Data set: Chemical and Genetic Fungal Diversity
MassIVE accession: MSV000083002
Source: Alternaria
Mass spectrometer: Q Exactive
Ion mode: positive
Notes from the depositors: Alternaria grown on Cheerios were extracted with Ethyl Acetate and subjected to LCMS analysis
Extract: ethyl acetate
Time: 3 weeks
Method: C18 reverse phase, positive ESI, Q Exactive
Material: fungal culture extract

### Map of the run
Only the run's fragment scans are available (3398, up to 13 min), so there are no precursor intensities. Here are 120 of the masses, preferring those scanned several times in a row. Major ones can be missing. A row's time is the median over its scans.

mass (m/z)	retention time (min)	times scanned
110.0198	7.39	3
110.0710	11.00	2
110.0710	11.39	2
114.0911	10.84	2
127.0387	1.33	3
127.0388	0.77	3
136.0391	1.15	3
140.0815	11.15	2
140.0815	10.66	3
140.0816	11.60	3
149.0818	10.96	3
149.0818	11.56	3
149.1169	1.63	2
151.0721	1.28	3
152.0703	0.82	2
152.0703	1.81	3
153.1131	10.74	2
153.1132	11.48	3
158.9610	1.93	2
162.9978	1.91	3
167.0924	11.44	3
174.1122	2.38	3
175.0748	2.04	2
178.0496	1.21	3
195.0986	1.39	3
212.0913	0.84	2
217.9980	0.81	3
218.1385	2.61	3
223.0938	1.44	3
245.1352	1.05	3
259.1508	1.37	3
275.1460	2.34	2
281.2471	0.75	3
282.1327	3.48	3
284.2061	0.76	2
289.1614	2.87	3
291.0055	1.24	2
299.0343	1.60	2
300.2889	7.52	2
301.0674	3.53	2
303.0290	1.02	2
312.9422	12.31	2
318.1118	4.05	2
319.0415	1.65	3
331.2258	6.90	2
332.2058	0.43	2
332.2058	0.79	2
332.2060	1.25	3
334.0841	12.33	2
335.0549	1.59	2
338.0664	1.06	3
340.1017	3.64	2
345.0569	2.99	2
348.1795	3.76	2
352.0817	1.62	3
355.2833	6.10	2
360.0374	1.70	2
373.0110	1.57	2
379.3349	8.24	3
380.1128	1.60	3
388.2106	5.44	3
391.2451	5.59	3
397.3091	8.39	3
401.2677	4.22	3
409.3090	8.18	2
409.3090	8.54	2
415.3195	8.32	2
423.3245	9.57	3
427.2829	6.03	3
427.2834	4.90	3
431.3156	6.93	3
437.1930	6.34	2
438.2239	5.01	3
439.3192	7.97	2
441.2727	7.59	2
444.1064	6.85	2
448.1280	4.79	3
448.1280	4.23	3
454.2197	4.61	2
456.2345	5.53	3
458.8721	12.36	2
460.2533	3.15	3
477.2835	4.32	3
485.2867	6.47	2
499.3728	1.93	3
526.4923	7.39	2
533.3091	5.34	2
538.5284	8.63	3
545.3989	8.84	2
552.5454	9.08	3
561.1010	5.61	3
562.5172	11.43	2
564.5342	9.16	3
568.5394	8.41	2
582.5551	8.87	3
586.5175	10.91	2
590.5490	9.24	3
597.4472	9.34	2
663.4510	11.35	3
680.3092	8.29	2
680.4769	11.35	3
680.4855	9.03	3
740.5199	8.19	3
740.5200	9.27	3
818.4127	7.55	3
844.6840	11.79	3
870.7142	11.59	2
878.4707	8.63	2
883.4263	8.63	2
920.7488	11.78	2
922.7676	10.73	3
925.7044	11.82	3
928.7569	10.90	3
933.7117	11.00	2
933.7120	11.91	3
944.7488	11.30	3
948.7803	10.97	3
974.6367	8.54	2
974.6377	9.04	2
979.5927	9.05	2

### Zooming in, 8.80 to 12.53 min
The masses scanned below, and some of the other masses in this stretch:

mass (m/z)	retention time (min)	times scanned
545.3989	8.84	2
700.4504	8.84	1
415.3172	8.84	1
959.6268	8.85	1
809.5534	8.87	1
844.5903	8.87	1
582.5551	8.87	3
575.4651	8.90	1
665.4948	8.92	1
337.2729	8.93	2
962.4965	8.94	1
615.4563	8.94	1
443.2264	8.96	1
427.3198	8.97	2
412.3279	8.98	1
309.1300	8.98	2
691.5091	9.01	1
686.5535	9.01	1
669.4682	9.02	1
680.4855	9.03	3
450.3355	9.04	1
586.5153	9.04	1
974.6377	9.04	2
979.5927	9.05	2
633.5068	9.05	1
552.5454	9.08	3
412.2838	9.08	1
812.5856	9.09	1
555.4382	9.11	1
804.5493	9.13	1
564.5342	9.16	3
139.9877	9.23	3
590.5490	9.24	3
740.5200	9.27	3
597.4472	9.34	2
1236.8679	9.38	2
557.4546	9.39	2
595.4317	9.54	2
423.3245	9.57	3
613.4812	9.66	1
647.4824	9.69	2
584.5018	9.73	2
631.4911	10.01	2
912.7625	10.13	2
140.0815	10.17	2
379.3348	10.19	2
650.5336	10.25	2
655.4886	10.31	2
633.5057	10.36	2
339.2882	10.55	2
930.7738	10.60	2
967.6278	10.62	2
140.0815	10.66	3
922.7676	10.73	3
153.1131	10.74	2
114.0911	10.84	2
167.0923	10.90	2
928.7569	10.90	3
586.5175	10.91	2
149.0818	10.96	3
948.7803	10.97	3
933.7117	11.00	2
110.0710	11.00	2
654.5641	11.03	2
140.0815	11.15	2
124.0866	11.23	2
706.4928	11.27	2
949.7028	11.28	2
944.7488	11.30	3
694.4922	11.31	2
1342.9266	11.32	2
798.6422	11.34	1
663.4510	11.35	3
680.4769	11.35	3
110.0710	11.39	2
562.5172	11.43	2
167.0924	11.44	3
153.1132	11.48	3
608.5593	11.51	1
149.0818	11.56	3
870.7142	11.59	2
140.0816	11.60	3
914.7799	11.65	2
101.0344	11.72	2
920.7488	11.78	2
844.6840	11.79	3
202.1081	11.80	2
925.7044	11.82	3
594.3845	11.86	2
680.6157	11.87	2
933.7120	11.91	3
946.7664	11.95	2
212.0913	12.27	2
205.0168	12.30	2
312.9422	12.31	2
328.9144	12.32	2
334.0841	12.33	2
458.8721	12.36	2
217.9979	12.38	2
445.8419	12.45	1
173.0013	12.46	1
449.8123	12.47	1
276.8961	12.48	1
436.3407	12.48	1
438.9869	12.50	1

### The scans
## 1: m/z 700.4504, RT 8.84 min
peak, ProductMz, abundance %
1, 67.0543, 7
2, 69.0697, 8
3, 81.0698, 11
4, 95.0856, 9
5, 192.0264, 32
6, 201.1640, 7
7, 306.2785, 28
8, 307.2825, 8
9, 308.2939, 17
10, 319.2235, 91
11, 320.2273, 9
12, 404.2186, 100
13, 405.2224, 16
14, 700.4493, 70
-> Ion formula probably C37H63N3NaO8+. This ion alone may not settle the call. Confidence 0.53.
Fragment ions: 700.4493 C37H63N3NaO8+ precursor; 404.2186 C23H32O6+•; 319.2235 C18H32NaO3+; 308.2939 C20H38NO+; 306.2785 C20H36NO+; 201.1640 C15H21+; 192.0264 C7H7NNaO4+; 95.0856 C7H11+; 81.0698 C6H9+; 69.0697 C5H9+; 67.0543 C5H7+

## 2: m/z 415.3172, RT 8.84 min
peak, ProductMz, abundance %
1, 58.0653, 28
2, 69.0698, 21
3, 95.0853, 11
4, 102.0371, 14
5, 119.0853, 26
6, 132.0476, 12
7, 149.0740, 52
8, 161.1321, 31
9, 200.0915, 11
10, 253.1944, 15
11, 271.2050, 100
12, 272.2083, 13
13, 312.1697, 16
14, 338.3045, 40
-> Low-mass fragments fit 161.1321 C12H17+, 119.0853 C9H11+, 95.0853 C7H11+, 69.0698 C5H9+, 58.0653 C3H8N+.

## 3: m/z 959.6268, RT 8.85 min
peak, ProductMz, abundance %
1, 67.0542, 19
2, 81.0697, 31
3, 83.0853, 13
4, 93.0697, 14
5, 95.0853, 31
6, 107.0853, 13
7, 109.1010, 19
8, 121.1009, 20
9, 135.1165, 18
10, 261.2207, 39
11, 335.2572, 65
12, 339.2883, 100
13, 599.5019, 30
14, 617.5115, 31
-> Low-mass fragments fit 135.1165 C10H15+, 109.1010 C8H13+, 107.0853 C8H11+, 95.0853 C7H11+, 93.0697 C7H9+, 83.0853 C6H11+, 81.0697 C6H9+, 67.0542 C5H7+.

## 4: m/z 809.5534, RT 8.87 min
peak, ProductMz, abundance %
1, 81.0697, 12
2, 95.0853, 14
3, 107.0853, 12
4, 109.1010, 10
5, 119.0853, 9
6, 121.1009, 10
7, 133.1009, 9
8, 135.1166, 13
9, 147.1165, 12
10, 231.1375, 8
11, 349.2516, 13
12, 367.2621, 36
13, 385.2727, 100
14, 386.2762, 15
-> Low-mass fragments fit 147.1165 C11H15+, 135.1166 C10H15+, 133.1009 C10H13+, 119.0853 C9H11+, 109.1010 C8H13+, 107.0853 C8H11+, 95.0853 C7H11+, 81.0697 C6H9+.

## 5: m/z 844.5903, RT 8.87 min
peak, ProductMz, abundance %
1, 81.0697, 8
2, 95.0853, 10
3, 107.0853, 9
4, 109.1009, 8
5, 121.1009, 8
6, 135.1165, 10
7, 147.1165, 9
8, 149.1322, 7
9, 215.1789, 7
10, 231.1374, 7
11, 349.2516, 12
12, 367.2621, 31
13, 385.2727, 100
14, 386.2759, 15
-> Ion formula probably C46H89KNNaO6P+. This ion alone may not settle the call. Confidence 0.58.
Fragment ions: 385.2727 C25H37O3+; 367.2621 C25H35O2+; 349.2516 C25H33O+; 231.1374 C15H19O2+; 215.1789 C16H23+; 149.1322 C11H17+; 147.1165 C11H15+; 135.1165 C10H15+; 109.1009 C8H13+; 107.0853 C8H11+; 95.0853 C7H11+; 81.0697 C6H9+

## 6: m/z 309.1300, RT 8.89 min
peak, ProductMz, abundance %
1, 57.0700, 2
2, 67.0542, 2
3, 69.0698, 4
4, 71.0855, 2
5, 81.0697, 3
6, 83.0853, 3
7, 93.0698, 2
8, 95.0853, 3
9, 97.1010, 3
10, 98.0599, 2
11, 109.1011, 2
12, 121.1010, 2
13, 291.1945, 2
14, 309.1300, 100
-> Ion C14H22NaO6+, likely [M+Na]+ of C14H22O6; structure open. Confidence 0.74.
Fragment ions: 309.1300 C14H22NaO6+ precursor; 109.1011 C8H13+; 97.1010 C7H13+; 95.0853 C7H11+; 93.0698 C7H9+; 83.0853 C6H11+; 81.0697 C6H9+; 71.0855 C5H11+; 69.0698 C5H9+; 67.0542 C5H7+; 57.0700 C4H9+

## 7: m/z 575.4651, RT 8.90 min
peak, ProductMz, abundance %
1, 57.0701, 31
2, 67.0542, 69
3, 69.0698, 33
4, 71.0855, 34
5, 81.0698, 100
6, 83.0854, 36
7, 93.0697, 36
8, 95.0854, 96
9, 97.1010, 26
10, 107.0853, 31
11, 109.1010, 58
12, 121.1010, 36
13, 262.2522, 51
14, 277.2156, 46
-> Ion formula probably C36H63O5+.
Fragment ions: 277.2156 C18H29O2+; 109.1010 C8H13+; 107.0853 C8H11+; 97.1010 C7H13+; 95.0854 C7H11+; 93.0697 C7H9+; 83.0854 C6H11+; 81.0698 C6H9+; 71.0855 C5H11+; 69.0698 C5H9+; 67.0542 C5H7+; 57.0701 C4H9+

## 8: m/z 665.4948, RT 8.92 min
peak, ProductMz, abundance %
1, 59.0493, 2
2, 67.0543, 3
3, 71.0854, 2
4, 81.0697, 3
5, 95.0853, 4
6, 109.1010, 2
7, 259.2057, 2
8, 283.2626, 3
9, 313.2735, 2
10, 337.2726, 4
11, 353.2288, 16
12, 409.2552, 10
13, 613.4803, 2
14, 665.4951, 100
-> Ion formula probably C37H70NaO8+.
Fragment ions: 665.4951 C37H70NaO8+ precursor; 409.2552 C21H38NaO6+; 353.2288 C18H34NaO5+; 337.2726 C21H37O3+; 313.2735 C19H37O3+; 283.2626 C18H35O2+; 259.2057 C18H27O+; 109.1010 C8H13+; 95.0853 C7H11+; 81.0697 C6H9+; 71.0854 C5H11+; 67.0543 C5H7+; 59.0493 C3H7O+

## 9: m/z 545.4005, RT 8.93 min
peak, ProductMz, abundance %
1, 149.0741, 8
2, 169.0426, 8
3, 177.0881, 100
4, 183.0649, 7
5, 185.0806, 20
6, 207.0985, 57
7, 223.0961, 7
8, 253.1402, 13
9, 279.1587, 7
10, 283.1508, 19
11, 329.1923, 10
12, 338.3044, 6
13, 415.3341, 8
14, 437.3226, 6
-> Unassigned.

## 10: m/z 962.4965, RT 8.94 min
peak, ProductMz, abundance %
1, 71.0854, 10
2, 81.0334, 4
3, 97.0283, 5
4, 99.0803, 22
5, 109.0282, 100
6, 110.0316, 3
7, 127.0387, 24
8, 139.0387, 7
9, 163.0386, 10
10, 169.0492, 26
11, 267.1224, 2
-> Ion formula probably C46H76NO20+. Confidence 0.60.
Fragment ions: 169.0492 C8H9O4+; 163.0386 C9H7O3+; 139.0387 C7H7O3+; 127.0387 C6H7O3+; 109.0282 C6H5O2+; 99.0803 C6H11O+; 97.0283 C5H5O2+; 81.0334 C5H5O+; 71.0854 C5H11+

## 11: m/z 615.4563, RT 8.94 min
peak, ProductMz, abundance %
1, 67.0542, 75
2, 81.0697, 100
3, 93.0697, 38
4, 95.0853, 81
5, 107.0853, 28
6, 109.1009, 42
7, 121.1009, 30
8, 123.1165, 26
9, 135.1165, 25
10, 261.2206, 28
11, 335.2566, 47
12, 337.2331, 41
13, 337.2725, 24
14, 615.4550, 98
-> Ion C36H64NaO6+, likely [M+Na]+ of C36H64O6; structure open. A better scan would help confirm this. Confidence 0.72.
Fragment ions: 615.4550 C36H64NaO6+ precursor; 337.2725 C21H37O3+; 337.2331 C18H34NaO4+; 335.2566 C21H35O3+; 261.2206 C18H29O+; 135.1165 C10H15+; 123.1165 C9H15+; 109.1009 C8H13+; 107.0853 C8H11+; 95.0853 C7H11+; 93.0697 C7H9+; 81.0697 C6H9+; 67.0542 C5H7+

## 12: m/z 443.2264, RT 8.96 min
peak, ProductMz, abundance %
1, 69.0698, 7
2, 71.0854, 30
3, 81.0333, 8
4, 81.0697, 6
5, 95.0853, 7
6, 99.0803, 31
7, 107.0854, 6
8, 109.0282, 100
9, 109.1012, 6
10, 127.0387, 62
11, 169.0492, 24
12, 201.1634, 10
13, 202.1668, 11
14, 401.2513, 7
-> Ion formula probably C22H35O9+. Confidence 0.83.
Fragment ions: 201.1634 C15H21+; 169.0492 C8H9O4+; 127.0387 C6H7O3+; 109.1012 C8H13+; 109.0282 C6H5O2+; 107.0854 C8H11+; 99.0803 C6H11O+; 95.0853 C7H11+; 81.0697 C6H9+; 81.0333 C5H5O+; 71.0854 C5H11+; 69.0698 C5H9+

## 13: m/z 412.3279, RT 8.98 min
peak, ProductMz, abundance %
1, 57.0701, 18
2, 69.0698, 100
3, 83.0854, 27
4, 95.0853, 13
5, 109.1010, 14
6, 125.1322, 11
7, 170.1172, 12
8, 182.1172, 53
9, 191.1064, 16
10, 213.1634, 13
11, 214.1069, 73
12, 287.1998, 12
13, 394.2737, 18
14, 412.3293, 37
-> Low-mass fragments fit 170.1172 C9H16NO2+, 125.1322 C9H17+, 109.1010 C8H13+, 95.0853 C7H11+, 83.0854 C6H11+, 69.0698 C5H9+, 57.0701 C4H9+.

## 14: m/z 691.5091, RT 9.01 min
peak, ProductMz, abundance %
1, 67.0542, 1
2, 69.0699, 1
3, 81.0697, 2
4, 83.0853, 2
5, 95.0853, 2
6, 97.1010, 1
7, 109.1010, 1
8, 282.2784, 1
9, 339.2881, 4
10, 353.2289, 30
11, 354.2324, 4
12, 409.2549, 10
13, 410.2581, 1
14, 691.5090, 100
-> Low-mass fragments fit 95.0853 C7H11+, 83.0853 C6H11+, 81.0697 C6H9+.

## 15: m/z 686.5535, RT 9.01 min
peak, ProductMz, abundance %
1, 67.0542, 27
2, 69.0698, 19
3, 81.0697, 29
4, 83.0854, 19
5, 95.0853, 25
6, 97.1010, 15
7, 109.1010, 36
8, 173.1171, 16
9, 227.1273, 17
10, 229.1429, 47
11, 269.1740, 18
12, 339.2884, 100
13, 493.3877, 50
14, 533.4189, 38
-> Ion formula probably C39H76NO8+.
Fragment ions: 339.2884 C21H39O3+; 269.1740 C15H25O4+; 229.1429 C12H21O4+; 227.1273 C12H19O4+; 173.1171 C9H17O3+; 109.1010 C8H13+; 97.1010 C7H13+; 95.0853 C7H11+; 83.0854 C6H11+; 81.0697 C6H9+; 69.0698 C5H9+; 67.0542 C5H7+

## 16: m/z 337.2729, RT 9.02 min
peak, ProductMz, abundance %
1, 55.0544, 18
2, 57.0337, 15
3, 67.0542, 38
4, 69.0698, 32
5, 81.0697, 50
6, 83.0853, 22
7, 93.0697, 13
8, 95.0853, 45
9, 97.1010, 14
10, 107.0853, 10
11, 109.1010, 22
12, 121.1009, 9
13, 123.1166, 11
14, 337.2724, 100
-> Probably MG 18:2, C21H38O4, as [M+H-H2O]+. Confidence 0.70.
Fragment ions: 337.2724 C21H37O3+ precursor; 123.1166 C9H15+; 109.1010 C8H13+; 107.0853 C8H11+; 97.1010 C7H13+; 95.0853 C7H11+; 93.0697 C7H9+; 83.0853 C6H11+; 81.0697 C6H9+; 69.0698 C5H9+; 67.0542 C5H7+; 57.0337 C3H5O+; 55.0544 C4H7+

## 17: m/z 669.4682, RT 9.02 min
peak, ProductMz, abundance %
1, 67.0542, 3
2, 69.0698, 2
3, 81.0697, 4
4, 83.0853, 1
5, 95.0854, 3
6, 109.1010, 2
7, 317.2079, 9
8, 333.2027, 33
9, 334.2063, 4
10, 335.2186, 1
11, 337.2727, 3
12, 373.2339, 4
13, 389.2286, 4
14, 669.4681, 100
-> Ion formula probably C39H66NaO7+.
Fragment ions: 669.4681 C39H66NaO7+ precursor; 389.2286 C21H34NaO5+; 373.2339 C21H34NaO4+; 337.2727 C21H37O3+; 335.2186 C18H32NaO4+; 333.2027 C18H30NaO4+; 317.2079 C18H30NaO3+; 109.1010 C8H13+; 95.0854 C7H11+; 83.0853 C6H11+; 81.0697 C6H9+; 69.0698 C5H9+; 67.0542 C5H7+

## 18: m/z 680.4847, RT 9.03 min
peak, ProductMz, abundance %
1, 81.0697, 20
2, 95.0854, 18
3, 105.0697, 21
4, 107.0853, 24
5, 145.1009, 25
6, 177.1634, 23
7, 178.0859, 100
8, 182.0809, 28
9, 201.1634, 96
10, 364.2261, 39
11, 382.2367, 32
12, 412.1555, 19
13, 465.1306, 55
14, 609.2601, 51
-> Low-mass fragments fit 145.1009 C11H13+, 107.0853 C8H11+, 105.0697 C8H9+, 95.0854 C7H11+, 81.0697 C6H9+.

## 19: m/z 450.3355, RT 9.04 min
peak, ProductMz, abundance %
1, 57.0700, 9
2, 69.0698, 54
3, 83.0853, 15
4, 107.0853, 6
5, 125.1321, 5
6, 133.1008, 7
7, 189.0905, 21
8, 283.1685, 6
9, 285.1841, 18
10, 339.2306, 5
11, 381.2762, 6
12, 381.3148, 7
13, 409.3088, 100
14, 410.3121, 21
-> Ion formula probably C30H44NO2+. This ion alone may not settle the call. Confidence 0.56.
Fragment ions: 409.3088 C28H41O2+ (C2H3N lost); 381.3148 C27H41O+ (C3H3NO lost); 339.2306 C23H31O2+ (C7H13N lost); 285.1841 C19H25O2+ (C11H19N lost); 283.1685 C19H23O2+ (C11H21N lost); 189.0905 C12H13O2+; 133.1008 C10H13+; 125.1321 C9H17+; 107.0853 C8H11+; 83.0853 C6H11+; 69.0698 C5H9+; 57.0700 C4H9+

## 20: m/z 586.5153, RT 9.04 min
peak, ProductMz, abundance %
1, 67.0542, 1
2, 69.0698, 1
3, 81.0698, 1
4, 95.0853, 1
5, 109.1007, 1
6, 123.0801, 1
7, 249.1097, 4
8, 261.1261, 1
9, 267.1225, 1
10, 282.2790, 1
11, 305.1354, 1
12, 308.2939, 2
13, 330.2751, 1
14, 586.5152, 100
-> Ion formula probably C38H68NO3+. A better scan would help confirm this. Confidence 0.81.
Fragment ions: 586.5152 C38H68NO3+ precursor; 308.2939 C20H38NO+; 282.2790 C18H36NO+; 123.0801 C8H11O+; 109.1007 C8H13+; 95.0853 C7H11+; 81.0698 C6H9+; 69.0698 C5H9+; 67.0542 C5H7+

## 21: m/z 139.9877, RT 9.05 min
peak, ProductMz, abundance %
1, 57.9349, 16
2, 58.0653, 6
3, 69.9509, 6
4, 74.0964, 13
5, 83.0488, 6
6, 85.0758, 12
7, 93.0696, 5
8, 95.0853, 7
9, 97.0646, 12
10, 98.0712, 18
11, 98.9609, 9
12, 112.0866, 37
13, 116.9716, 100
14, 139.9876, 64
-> Likely inorganic or metal-containing ion. A better scan would help confirm this. Confidence 0.78.

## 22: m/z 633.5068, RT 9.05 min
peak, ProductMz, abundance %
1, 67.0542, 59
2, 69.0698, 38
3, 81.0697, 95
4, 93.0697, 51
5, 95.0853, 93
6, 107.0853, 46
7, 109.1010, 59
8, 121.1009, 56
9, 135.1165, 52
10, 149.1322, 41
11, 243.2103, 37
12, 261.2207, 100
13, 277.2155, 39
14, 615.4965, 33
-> Ion formula probably C39H69O6+.
Fragment ions: 615.4965 C39H67O5+ (H2O lost); 277.2155 C18H29O2+; 261.2207 C18H29O+; 243.2103 C18H27+; 149.1322 C11H17+; 135.1165 C10H15+; 109.1010 C8H13+; 107.0853 C8H11+; 95.0853 C7H11+; 93.0697 C7H9+; 81.0697 C6H9+; 69.0698 C5H9+; 67.0542 C5H7+

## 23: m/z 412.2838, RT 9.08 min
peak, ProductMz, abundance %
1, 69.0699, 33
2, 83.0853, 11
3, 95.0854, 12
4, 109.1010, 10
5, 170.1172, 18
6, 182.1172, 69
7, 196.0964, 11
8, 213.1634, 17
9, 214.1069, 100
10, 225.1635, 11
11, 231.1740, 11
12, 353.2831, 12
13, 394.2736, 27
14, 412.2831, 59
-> Ion formula C26H38NO3+; adduct and structure open. Confidence 0.99. Likely class: Prenol lipids.
Fragment ions: 412.2831 C26H38NO3+ precursor; 394.2736 C26H36NO2+ (H2O lost); 353.2831 C25H37O+ (CHNO2 lost); 231.1740 C16H23O+ (C10H15NO2 lost); 225.1635 C17H21+ (C9H17NO3 lost); 213.1634 C16H21+ (C10H17NO3 lost); 196.0964 C10H14NO3+; 182.1172 C10H16NO2+; 170.1172 C9H16NO2+; 109.1010 C8H13+; 95.0854 C7H11+; 83.0853 C6H11+; 69.0699 C5H9+

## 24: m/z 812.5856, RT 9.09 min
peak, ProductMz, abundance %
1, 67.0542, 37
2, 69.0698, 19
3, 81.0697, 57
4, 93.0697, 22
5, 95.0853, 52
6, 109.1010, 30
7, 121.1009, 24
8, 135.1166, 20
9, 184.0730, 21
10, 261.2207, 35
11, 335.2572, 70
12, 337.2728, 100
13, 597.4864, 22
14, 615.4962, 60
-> Low-mass fragments fit 135.1166 C10H15+, 109.1010 C8H13+, 95.0853 C7H11+, 93.0697 C7H9+, 81.0697 C6H9+, 69.0698 C5H9+, 67.0542 C5H7+.

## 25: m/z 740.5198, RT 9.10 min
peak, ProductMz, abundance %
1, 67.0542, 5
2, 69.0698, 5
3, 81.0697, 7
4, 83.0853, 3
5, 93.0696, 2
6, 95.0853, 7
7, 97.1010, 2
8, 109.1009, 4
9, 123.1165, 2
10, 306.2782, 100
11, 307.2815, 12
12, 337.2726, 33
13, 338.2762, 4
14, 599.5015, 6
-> Ion C41H75NO8P+, likely [M+H]+ of C41H74NO8P; structure open. Confidence 0.98.
Fragment ions: 599.5015 C39H67O4+ (C2H8NO4P lost); 337.2726 C21H37O3+; 306.2782 C20H36NO+; 95.0853 C7H11+; 81.0697 C6H9+; 69.0698 C5H9+; 67.0542 C5H7+

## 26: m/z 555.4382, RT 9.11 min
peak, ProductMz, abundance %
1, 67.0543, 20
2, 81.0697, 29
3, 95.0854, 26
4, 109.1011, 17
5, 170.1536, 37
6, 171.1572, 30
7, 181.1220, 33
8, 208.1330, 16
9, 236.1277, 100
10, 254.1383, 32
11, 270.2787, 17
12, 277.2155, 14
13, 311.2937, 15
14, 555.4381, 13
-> Low-mass fragments fit 170.1536 C10H20NO+, 109.1011 C8H13+, 95.0854 C7H11+, 81.0697 C6H9+, 67.0543 C5H7+.

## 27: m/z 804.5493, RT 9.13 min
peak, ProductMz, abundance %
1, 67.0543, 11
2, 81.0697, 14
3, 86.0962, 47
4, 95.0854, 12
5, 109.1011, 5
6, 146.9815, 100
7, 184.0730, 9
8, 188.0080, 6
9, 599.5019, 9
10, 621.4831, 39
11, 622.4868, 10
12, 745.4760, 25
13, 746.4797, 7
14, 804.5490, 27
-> A weak lead: PC 36:4, C44H80NO8P, [M+Na]+. Confidence 0.60.
Fragment ions: 804.5490 C44H80NNaO8P+ precursor; 745.4760 C41H71NaO8P+ (C3H9N lost); 599.5019 C39H67O4+; 188.0080 C4H8NNaO4P+; 146.9815 C2H5NaO4P+; 109.1011 C8H13+; 95.0854 C7H11+; 86.0962 C5H12N+; 81.0697 C6H9+; 67.0543 C5H7+

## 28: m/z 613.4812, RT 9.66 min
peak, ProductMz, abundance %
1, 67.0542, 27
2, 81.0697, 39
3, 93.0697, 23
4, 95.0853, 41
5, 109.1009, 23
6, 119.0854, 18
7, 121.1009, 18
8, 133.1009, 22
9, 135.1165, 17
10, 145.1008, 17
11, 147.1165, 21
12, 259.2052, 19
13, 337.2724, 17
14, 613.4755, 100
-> Lipid DG 36:6 (C39H64O5, [M+H]+), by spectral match. Sum composition; the individual chains are not resolved. Belongs to diacylglycerol.
Fragment ions: 613.4755 C39H65O5+ precursor; 259.2052 C18H27O+; 147.1165 C11H15+; 145.1008 C11H13+; 135.1165 C10H15+; 133.1009 C10H13+; 119.0854 C9H11+; 109.1009 C8H13+; 95.0853 C7H11+; 93.0697 C7H9+; 81.0697 C6H9+; 67.0542 C5H7+

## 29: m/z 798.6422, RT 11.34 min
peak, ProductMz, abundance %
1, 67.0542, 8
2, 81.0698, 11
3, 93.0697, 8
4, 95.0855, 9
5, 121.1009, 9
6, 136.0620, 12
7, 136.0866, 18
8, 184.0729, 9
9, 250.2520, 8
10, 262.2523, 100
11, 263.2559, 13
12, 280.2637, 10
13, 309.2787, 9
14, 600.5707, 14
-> Ion C46H88NO9+, likely [M+H]+ of C46H87NO9; structure open. Confidence 0.92. Likely class: Sphingolipids.
Fragment ions: 600.5707 C40H74NO2+ (C6H14O7 lost); 309.2787 C20H37O2+; 280.2637 C18H34NO+; 262.2523 C18H32N+; 250.2520 C17H32N+; 95.0855 C7H11+; 93.0697 C7H9+; 81.0698 C6H9+; 67.0542 C5H7+

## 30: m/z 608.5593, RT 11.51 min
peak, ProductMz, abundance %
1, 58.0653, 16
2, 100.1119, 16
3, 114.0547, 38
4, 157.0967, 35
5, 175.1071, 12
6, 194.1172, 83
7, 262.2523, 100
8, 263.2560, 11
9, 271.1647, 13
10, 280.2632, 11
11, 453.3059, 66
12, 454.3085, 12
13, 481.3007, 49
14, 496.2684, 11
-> Ion C38H74NO4+, likely [M+H]+ of C38H73NO4; structure open. Confidence 0.96.
Fragment ions: 280.2632 C18H34NO+; 262.2523 C18H32N+; 194.1172 C11H16NO2+; 114.0547 C5H8NO2+; 100.1119 C6H14N+; 58.0653 C3H8N+

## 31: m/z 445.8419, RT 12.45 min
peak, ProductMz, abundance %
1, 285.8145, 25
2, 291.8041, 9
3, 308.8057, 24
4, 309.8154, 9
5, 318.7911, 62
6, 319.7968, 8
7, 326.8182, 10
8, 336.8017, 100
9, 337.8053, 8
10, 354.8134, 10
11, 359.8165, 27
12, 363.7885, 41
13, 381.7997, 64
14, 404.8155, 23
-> Likely inorganic or metal-containing ion. Confidence 0.80.

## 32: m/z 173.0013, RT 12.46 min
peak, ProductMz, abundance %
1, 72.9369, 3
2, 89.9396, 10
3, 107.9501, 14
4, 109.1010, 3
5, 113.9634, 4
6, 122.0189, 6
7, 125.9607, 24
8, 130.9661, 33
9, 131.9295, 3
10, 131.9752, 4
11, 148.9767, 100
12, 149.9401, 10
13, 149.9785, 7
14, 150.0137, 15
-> Likely inorganic or metal-containing ion. Confidence 0.80.

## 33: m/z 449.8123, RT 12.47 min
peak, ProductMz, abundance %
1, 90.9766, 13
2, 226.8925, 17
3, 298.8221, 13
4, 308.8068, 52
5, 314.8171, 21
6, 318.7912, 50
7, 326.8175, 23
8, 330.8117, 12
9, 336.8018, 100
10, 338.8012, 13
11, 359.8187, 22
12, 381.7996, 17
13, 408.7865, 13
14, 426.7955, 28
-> Likely inorganic or metal-containing ion. Confidence 0.80.

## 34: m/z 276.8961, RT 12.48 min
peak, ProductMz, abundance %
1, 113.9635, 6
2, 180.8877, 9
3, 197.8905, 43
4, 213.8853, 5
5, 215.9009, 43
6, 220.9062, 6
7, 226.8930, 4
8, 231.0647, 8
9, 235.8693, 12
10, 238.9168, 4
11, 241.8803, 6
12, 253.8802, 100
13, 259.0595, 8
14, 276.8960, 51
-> Likely inorganic or metal-containing ion. Confidence 0.80.

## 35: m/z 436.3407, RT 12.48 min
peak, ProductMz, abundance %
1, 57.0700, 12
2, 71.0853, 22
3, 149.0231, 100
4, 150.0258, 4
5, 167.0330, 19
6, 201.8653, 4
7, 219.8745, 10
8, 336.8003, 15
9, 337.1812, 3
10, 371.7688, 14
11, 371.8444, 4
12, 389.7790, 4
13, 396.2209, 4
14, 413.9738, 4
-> Ion C26H46NO4+, likely [M+NH4]+ of C26H42O4; structure open. Confidence 0.88. Likely class: Benzene and substituted derivatives.
Fragment ions: 167.0330 C8H7O4+; 149.0231 C8H5O3+; 71.0853 C5H11+; 57.0700 C4H9+

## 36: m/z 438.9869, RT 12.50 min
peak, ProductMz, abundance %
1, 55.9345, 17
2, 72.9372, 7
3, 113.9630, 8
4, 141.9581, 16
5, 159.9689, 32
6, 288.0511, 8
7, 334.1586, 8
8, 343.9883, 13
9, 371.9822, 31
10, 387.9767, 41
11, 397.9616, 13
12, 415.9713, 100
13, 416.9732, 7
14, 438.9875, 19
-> Likely inorganic or metal-containing ion. Confidence 0.80.

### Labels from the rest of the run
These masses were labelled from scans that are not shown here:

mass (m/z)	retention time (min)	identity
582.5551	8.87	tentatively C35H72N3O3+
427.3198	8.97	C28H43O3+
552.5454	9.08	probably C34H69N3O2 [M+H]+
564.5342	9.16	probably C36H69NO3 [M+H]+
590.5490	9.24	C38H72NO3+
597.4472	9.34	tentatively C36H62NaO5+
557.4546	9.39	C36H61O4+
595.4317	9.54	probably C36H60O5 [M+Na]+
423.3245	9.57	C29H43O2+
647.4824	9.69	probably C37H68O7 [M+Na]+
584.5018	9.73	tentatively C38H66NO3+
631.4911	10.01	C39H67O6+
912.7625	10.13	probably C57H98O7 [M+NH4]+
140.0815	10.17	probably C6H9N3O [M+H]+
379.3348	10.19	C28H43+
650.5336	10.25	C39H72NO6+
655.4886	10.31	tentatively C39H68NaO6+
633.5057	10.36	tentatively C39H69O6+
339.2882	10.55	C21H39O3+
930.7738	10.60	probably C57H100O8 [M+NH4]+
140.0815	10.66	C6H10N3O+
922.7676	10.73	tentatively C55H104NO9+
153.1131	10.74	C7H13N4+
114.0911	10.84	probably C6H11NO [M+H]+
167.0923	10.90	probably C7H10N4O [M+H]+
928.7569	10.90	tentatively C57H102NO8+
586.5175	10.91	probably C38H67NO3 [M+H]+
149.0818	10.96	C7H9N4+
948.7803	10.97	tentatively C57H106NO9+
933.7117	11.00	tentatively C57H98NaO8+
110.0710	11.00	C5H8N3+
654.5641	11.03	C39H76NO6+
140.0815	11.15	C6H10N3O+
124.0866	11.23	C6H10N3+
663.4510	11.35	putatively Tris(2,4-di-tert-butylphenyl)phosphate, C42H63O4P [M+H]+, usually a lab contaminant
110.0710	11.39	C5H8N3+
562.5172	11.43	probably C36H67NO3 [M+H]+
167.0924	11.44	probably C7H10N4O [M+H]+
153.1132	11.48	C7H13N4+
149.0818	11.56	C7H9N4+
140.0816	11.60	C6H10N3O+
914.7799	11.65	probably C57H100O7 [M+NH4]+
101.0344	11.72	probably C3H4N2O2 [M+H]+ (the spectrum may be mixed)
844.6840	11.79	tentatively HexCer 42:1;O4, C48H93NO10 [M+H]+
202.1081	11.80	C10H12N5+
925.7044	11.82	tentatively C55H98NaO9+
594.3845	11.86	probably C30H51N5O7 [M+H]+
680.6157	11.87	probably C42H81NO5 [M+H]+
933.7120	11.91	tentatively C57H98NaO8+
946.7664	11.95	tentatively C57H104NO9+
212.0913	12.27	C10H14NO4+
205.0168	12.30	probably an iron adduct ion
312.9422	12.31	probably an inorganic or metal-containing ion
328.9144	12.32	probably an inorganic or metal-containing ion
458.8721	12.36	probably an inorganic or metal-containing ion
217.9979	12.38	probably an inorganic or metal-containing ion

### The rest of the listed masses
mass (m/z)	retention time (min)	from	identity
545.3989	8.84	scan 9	unknown
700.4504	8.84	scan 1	tentatively C37H63N3NaO8+
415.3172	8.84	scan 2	unknown
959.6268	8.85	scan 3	unknown
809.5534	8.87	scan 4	unknown
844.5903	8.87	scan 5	tentatively C46H89KNNaO6P+
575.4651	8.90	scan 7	tentatively C36H63O5+
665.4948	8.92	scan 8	tentatively C37H70NaO8+
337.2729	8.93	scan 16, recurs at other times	likely MG 18:2, C21H38O4 [M+H-H2O]+ (perhaps background, or a peak's tail)
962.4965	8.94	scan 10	tentatively C46H76NO20+
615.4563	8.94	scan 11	probably C36H64O6 [M+Na]+
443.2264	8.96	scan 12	tentatively C22H35O9+
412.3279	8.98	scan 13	unknown
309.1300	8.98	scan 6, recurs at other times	probably C14H22O6 [M+Na]+ (perhaps background, or a peak's tail)
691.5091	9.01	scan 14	unknown
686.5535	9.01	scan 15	tentatively C39H76NO8+
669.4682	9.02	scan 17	tentatively C39H66NaO7+
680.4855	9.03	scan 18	unknown
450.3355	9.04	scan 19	tentatively C30H44NO2+
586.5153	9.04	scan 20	tentatively C38H68NO3+
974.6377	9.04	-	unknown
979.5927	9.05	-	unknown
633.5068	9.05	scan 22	tentatively C39H69O6+
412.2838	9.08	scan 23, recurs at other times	C26H38NO3+ (perhaps background, or a peak's tail)
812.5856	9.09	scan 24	unknown
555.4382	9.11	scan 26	unknown
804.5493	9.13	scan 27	tentatively PC 36:4, C44H80NO8P [M+Na]+
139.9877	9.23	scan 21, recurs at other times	probably an inorganic or metal-containing ion (perhaps background, or a peak's tail)
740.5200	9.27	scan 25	probably C41H74NO8P [M+H]+
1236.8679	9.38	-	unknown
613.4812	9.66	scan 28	putatively DG 36:6, C39H64O5 [M+H]+
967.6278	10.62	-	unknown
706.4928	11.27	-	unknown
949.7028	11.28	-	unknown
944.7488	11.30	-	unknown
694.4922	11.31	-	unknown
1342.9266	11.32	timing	probably [2M+NH4]+ of the molecule that gives 663.4510 (putatively Tris(2,4-di-tert-butylphenyl)phosphate), usually a lab contaminant
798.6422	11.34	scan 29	probably C46H87NO9 [M+H]+
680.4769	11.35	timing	probably [M+NH4]+ of the molecule that gives 663.4510 (putatively Tris(2,4-di-tert-butylphenyl)phosphate), usually a lab contaminant
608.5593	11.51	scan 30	probably C38H73NO4 [M+H]+
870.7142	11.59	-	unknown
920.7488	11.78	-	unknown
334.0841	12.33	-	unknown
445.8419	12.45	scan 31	probably an inorganic or metal-containing ion
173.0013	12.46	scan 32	probably an inorganic or metal-containing ion
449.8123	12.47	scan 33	probably an inorganic or metal-containing ion
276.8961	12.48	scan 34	probably an inorganic or metal-containing ion
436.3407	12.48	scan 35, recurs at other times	probably C26H42O4 [M+NH4]+ (perhaps background, or a peak's tail)
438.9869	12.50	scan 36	probably an inorganic or metal-containing ion

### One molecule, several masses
- At 11.35 min, 3 masses probably come from one molecule, putatively Tris(2,4-di-tert-butylphenyl)phosphate (C42H63O4P), usually a lab contaminant: 663.4510 [M+H]+, 680.4769 [M+NH4]+ and 1342.9266 [2M+NH4]+.